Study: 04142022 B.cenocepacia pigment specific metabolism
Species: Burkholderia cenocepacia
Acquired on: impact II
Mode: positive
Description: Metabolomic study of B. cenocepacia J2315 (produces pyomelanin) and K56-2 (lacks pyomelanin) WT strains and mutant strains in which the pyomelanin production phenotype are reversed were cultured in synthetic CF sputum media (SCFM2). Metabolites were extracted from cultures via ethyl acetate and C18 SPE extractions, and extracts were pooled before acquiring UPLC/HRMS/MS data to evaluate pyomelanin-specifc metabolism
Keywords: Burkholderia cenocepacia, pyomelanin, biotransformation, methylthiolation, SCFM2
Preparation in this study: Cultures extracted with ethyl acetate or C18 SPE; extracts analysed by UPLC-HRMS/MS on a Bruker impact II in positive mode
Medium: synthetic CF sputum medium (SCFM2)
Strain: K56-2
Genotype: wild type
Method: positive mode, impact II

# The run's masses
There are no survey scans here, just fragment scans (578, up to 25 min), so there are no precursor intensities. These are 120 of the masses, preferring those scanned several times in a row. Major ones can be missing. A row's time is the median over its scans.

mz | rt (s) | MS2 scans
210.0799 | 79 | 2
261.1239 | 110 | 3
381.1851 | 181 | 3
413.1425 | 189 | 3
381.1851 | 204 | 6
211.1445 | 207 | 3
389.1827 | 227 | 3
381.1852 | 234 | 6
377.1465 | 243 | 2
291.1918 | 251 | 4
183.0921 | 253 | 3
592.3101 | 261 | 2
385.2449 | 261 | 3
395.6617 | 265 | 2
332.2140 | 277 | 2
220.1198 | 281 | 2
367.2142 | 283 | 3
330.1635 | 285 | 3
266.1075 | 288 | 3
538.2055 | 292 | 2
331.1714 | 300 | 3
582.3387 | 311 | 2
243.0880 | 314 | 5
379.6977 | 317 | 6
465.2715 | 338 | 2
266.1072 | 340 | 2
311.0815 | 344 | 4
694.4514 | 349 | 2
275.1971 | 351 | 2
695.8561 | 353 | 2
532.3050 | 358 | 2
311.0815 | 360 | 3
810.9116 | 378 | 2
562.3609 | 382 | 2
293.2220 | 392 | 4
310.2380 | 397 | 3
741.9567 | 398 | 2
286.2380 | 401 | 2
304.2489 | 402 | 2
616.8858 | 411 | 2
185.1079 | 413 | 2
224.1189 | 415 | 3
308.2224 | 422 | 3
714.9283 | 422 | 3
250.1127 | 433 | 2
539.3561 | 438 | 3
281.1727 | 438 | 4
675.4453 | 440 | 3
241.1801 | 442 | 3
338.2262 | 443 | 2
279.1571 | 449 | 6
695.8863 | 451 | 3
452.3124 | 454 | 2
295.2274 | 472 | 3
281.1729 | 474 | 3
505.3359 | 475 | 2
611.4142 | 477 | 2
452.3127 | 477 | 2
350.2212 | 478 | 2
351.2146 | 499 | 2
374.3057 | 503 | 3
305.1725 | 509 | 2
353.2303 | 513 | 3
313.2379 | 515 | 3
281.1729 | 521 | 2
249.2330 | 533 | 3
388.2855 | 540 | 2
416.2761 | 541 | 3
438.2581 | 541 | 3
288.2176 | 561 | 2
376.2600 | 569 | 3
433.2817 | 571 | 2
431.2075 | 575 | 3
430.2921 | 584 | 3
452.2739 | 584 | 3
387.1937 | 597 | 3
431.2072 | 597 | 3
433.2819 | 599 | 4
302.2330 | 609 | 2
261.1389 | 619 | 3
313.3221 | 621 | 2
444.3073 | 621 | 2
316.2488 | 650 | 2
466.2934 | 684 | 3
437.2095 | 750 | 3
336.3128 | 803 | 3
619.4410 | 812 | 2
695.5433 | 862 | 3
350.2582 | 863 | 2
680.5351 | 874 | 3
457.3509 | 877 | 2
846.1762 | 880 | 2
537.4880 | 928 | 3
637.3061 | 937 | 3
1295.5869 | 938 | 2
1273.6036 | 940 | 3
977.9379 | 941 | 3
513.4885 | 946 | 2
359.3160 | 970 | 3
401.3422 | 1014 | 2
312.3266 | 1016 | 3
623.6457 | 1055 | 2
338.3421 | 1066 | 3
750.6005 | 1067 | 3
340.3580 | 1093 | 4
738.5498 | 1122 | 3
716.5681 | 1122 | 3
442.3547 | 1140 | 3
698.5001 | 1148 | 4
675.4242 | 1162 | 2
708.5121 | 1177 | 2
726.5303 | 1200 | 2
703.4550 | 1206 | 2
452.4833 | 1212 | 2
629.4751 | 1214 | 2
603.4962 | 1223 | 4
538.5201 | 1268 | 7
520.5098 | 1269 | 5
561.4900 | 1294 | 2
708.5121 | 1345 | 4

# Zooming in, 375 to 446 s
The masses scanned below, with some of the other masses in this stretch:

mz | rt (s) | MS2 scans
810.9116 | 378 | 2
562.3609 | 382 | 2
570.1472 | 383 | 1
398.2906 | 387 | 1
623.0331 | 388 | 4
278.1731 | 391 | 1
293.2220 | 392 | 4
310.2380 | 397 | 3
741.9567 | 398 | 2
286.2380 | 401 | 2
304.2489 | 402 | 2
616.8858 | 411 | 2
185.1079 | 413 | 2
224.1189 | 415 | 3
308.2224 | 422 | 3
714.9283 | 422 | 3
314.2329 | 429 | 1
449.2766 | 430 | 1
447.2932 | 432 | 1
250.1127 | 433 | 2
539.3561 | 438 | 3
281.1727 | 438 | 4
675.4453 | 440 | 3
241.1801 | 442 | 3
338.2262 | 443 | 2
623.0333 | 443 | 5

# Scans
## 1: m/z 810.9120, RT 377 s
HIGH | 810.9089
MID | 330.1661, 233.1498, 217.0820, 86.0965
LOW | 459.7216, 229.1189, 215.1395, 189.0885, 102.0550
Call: Small ions: 102.0550 C4H8NO2+, 86.0965 C5H12N+. Commonly read as 86.0965 (leucine or isoleucine immonium), though other structures fit. Formula: undetermined. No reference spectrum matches.

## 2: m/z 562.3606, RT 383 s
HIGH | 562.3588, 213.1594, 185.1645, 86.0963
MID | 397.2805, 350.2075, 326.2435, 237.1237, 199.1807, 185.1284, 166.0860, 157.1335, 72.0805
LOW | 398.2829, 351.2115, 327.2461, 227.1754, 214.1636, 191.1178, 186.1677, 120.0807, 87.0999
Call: C29H48N5O6+; most likely C29H47N5O6 as [M+H]+. No structure assigned. Estimated probability 0.99.
Peak formulas, by exact mass: 72.0805 C4H10N+; 86.0963 C5H12N+; 120.0807 C8H10N+; 157.1335 C8H17N2O+; 166.0860 C9H12NO2+; 185.1284 C9H17N2O2+; 185.1645 C10H21N2O+; 199.1807 C11H23N2O+; 213.1594 C11H21N2O2+; 227.1754 C12H23N2O2+; 237.1237 C12H17N2O3+; 326.2435 C17H32N3O3+; 350.2075 C18H28N3O4+; 397.2805 C20H37N4O4+; 562.3588 precursor

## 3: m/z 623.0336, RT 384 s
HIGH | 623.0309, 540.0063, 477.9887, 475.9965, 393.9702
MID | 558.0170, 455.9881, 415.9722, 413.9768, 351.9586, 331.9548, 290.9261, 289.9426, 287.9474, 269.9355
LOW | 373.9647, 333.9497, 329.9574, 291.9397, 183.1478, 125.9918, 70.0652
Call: Small ions: 70.0652 C4H8N+. Formula: undetermined. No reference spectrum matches.

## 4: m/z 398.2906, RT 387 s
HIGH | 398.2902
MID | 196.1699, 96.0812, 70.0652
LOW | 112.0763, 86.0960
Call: The ion is C22H40NO5+. Estimated probability 0.91.
Peak formulas, by exact mass: 70.0652 C4H8N+; 86.0960 C5H12N+; 96.0812 C6H10N+; 112.0763 C6H10NO+; 196.1699 C12H22NO+; 398.2902 precursor

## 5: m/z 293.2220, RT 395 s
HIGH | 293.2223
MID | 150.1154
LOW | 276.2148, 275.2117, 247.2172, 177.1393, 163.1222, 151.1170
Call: Level 4: C17H28N2O2 | [M+H]+.
Peak formulas, by exact mass: 150.1154 C9H14N2+•; 163.1222 C10H15N2+; 177.1393 C11H17N2+; 247.2172 C16H27N2+; 275.2117 C17H27N2O+; 293.2223 precursor

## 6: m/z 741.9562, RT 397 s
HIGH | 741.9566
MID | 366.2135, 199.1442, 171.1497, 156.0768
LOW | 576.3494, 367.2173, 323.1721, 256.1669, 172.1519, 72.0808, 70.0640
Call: Small ions: 171.1497 C9H19N2O+, 156.0768 C6H10N3O2+, 72.0808 C4H10N+. Formula: undetermined. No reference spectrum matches.

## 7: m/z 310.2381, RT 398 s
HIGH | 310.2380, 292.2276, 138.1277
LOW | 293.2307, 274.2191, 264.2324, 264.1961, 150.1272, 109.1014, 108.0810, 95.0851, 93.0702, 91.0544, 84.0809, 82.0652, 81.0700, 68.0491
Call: The ion is C18H32NO3+. Estimated probability 0.99.
Peak formulas, by exact mass: 68.0491 C4H6N+; 81.0700 C6H9+; 82.0652 C5H8N+; 84.0809 C5H10N+; 91.0544 C7H7+; 93.0702 C7H9+; 95.0851 C7H11+; 108.0810 C7H10N+; 109.1014 C8H13+; 138.1277 C9H16N+; 150.1272 C10H16N+; 264.1961 C16H26NO2+; 264.2324 C17H30NO+; 292.2276 C18H30NO2+; 310.2380 precursor

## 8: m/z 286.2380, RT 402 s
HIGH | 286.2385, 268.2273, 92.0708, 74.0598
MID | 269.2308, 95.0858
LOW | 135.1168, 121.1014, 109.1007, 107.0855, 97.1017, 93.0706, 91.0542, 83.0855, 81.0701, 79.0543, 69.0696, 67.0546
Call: Level 3: related to FA 13:1 amide of threonine, with -CO (-27.9949 Da). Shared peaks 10, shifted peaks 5. So [M+H]+ of C16H31NO3. The link is tentative.
Peak formulas, by exact mass: 69.0696 C5H9+; 74.0598 C3H8NO+; 79.0543 C6H7+; 81.0701 C6H9+; 83.0855 C6H11+; 91.0542 C7H7+; 92.0708 C3H10NO2+; 93.0706 C7H9+; 95.0858 C7H11+; 97.1017 C7H13+; 107.0855 C8H11+; 109.1007 C8H13+; 121.1014 C9H13+; 135.1168 C10H15+; 268.2273 C16H30NO2+; 286.2385 precursor

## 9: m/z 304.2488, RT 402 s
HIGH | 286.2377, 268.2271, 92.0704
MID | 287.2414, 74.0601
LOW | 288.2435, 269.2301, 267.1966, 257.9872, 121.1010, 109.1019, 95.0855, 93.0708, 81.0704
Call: C16H34NO4+; most likely C16H33NO4 as [M+H]+. No structure assigned. Estimated probability 0.97.
Peak formulas, by exact mass: 74.0601 C3H8NO+; 92.0704 C3H10NO2+; 95.0855 C7H11+; 268.2271 C16H30NO2+; 286.2377 C16H32NO3+

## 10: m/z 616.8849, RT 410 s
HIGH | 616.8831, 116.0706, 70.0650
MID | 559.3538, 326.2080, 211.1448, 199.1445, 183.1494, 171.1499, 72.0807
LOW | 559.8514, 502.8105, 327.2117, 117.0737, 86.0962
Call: Small ions: 116.0706 C5H10NO2+, 72.0807 C4H10N+, 70.0650 C4H8N+. Commonly read as 70.0650 (proline immonium), though other structures fit. Formula: undetermined. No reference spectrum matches.

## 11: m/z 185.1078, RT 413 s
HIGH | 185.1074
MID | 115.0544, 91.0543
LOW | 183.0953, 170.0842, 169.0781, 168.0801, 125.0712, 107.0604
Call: C12H13N2+; most likely C12H12N2 as [M+H]+. No structure assigned. Estimated probability 0.97.
Candidates for C12H12N2 [M+H]+, with the chance of each: 20% 2-benzyl-5-methylpyrazine, Cc1cnc(Cc2ccccc2)cn1; 16% 2-benzyl-3-methylpyrazine, Cc1nccnc1Cc1ccccc1; 3% 2-benzyl-6-methylpyrazine, Cc1cncc(Cc2ccccc2)n1; 61% something else
Peak formulas, by exact mass: 91.0543 C7H7+; 107.0604 C6H7N2+; 115.0544 C9H7+; 168.0801 C12H10N+; 170.0842 C11H10N2+•; 185.1074 precursor

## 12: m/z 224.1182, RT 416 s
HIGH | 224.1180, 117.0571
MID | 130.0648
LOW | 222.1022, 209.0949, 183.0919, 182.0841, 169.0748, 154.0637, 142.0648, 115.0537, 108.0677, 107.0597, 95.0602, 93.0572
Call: The ion is C14H14N3+. Estimated probability 1.00.
Peak formulas, by exact mass: 95.0602 C5H7N2+; 107.0597 C6H7N2+; 108.0677 C6H8N2+•; 115.0537 C9H7+; 117.0571 C8H7N+•; 130.0648 C9H8N+; 142.0648 C10H8N+; 182.0841 C12H10N2+•; 183.0919 C12H11N2+; 209.0949 C13H11N3+•; 224.1180 precursor

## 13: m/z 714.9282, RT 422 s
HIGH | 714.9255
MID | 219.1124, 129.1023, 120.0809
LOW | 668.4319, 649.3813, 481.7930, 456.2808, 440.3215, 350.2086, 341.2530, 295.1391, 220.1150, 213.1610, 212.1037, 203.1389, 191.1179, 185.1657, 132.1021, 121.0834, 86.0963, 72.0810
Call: Small ions: 132.1021 C6H14NO2+, 129.1023 C6H13N2O+, 120.0809 C8H10N+, 86.0963 C5H12N+, 72.0810 C4H10N+. Commonly read as 120.0809 (phenylalanine immonium), 86.0963 (leucine or isoleucine immonium), though other structures fit. Formula: undetermined. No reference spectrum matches.

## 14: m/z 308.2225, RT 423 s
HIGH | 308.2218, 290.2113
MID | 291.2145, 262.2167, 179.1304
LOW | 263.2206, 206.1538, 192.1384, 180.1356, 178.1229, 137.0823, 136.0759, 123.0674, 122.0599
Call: C18H30NO3+; most likely C18H29NO3 as [M+H]+. No structure assigned. Estimated probability 1.00.
Peak formulas, by exact mass: 122.0599 C7H8NO+; 136.0759 C8H10NO+; 178.1229 C11H16NO+; 179.1304 C11H17NO+•; 192.1384 C12H18NO+; 262.2167 C17H28NO+; 290.2113 C18H28NO2+; 308.2218 precursor

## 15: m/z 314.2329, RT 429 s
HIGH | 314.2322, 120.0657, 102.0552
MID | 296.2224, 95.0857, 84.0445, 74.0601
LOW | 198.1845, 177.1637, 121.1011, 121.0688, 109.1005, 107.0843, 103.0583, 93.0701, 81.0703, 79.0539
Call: The ion is C17H32NO4+. Estimated probability 1.00. Likely class: Carboxylic acids and derivatives.
Peak formulas, by exact mass: 74.0601 C3H8NO+; 79.0539 C6H7+; 81.0703 C6H9+; 84.0445 C4H6NO+; 93.0701 C7H9+; 95.0857 C7H11+; 102.0552 C4H8NO2+; 109.1005 C8H13+; 120.0657 C4H10NO3+; 121.1011 C9H13+; 177.1637 C13H21+; 198.1845 C12H24NO+; 296.2224 C17H30NO3+; 314.2322 precursor

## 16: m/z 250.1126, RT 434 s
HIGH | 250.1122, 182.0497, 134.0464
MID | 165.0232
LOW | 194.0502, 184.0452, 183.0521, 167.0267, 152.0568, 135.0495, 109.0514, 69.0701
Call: C11H16N5S+; most likely C11H15N5S as [M+H]+. No structure assigned. Estimated probability 0.98.
Candidates for C11H15N5S [M+H]+, with the chance of each: 34% N-(3-methylbut-2-enyl)-2-methylsulfanyl-7H-purin-6-amine, CSc1nc(NCC=C(C)C)c2[nH]cnc2n1; 66% something else
Peak formulas, by exact mass: 109.0514 C4H5N4+; 134.0464 C5H4N5+; 165.0232 C6H5N4S+; 182.0497 C6H8N5S+; 194.0502 C7H8N5S+; 250.1122 precursor

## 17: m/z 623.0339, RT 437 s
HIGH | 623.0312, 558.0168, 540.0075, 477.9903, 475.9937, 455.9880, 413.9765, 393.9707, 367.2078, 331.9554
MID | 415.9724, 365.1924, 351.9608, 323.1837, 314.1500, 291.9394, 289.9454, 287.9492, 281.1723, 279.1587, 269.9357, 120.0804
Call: Small ions: 120.0804 C8H10N+. Commonly read as 120.0804 (phenylalanine immonium), though other structures fit. Formula: undetermined. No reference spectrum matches.

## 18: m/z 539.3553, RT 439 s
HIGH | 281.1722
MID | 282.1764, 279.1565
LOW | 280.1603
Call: The ion is C28H52NaO8+. Estimated probability 1.00.
Peak formulas, by exact mass: 279.1565 C14H24NaO4+; 281.1722 C14H26NaO4+

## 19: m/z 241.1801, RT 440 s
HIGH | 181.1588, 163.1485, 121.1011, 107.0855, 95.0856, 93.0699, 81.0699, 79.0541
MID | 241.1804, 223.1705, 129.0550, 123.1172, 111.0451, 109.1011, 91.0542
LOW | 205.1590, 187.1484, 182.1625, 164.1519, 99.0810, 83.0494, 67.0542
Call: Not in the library, but it fragments like FA 12:1;O offset by +26.0157 = +C2H2. 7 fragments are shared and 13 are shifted. That gives C14H24O3 ([M+H]+). The link is tentative.
Peak formulas, by exact mass: 67.0542 C5H7+; 79.0541 C6H7+; 81.0699 C6H9+; 83.0494 C5H7O+; 91.0542 C7H7+; 93.0699 C7H9+; 95.0856 C7H11+; 99.0810 C6H11O+; 107.0855 C8H11+; 109.1011 C8H13+; 121.1011 C9H13+; 123.1172 C9H15+; 163.1485 C12H19+; 181.1588 C12H21O+; 187.1484 C14H19+; 205.1590 C14H21O+; 241.1804 precursor

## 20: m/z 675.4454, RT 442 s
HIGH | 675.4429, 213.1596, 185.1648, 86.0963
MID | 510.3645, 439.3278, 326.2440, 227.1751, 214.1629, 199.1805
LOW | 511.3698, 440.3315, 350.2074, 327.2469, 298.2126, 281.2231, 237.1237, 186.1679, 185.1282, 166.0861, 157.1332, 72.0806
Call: C35H59N6O7+; most likely C35H58N6O7 as [M+H]+. No structure assigned. Estimated probability 0.99.
Peak formulas, by exact mass: 86.0963 C5H12N+; 157.1332 C8H17N2O+; 166.0861 C9H12NO2+; 185.1282 C9H17N2O2+; 185.1648 C10H21N2O+; 199.1805 C11H23N2O+; 213.1596 C11H21N2O2+; 227.1751 C12H23N2O2+; 237.1237 C12H17N2O3+; 298.2126 C15H28N3O3+; 326.2440 C17H32N3O3+; 350.2074 C18H28N3O4+; 439.3278 C23H43N4O4+; 510.3645 C26H48N5O5+; 675.4429 precursor

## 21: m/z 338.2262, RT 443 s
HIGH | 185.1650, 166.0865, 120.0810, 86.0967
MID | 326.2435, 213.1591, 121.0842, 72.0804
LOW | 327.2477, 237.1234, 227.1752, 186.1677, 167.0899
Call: Small ions: 120.0810 C8H10N+, 86.0967 C5H12N+, 72.0804 C4H10N+. Commonly read as 120.0810 (phenylalanine immonium), 86.0967 (leucine or isoleucine immonium), though other structures fit. Formula: undetermined. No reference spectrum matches.

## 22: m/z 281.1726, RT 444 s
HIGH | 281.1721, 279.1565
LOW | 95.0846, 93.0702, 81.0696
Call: C14H26NaO4+; most likely C14H26O4 as [M+Na]+. No structure assigned.

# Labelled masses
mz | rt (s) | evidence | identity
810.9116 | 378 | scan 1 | unknown
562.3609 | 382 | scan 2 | probably C29H47N5O6 [M+H]+
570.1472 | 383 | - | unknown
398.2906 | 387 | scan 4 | C22H40NO5+
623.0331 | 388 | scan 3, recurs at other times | unknown (perhaps background, or a peak's tail)
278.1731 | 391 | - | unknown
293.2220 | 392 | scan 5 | probably C17H28N2O2 [M+H]+
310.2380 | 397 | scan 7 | C18H32NO3+
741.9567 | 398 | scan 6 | unknown
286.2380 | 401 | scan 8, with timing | probably [M+H-H2O]+ of the molecule that gives 304.2489 (C16H33NO4)
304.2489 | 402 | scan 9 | probably C16H33NO4 [M+H]+
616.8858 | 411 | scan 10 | unknown
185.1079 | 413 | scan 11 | probably C12H12N2 [M+H]+
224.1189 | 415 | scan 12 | C14H14N3+
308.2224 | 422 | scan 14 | probably C18H29NO3 [M+H]+
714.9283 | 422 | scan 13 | unknown
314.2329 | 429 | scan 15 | C17H32NO4+
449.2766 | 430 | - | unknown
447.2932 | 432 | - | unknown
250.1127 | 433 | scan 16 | probably C11H15N5S [M+H]+
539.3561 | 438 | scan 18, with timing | probably [2M+Na]+ of the molecule that gives 281.1727 (C14H26O4)
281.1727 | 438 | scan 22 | probably C14H26O4 [M+Na]+
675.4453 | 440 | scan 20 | probably C35H58N6O7 [M+H]+
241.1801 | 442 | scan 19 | probably C14H24O3 [M+H]+
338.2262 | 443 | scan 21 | unknown
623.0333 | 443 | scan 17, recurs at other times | unknown (perhaps background, or a peak's tail)

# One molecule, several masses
- At 402 s, 2 masses probably come from one molecule, C16H33NO4: 304.2489 [M+H]+ and 286.2380 [M+H-H2O]+.
- At 438 s, 2 masses probably come from one molecule, C14H26O4: 281.1727 [M+Na]+ and 539.3561 [2M+Na]+.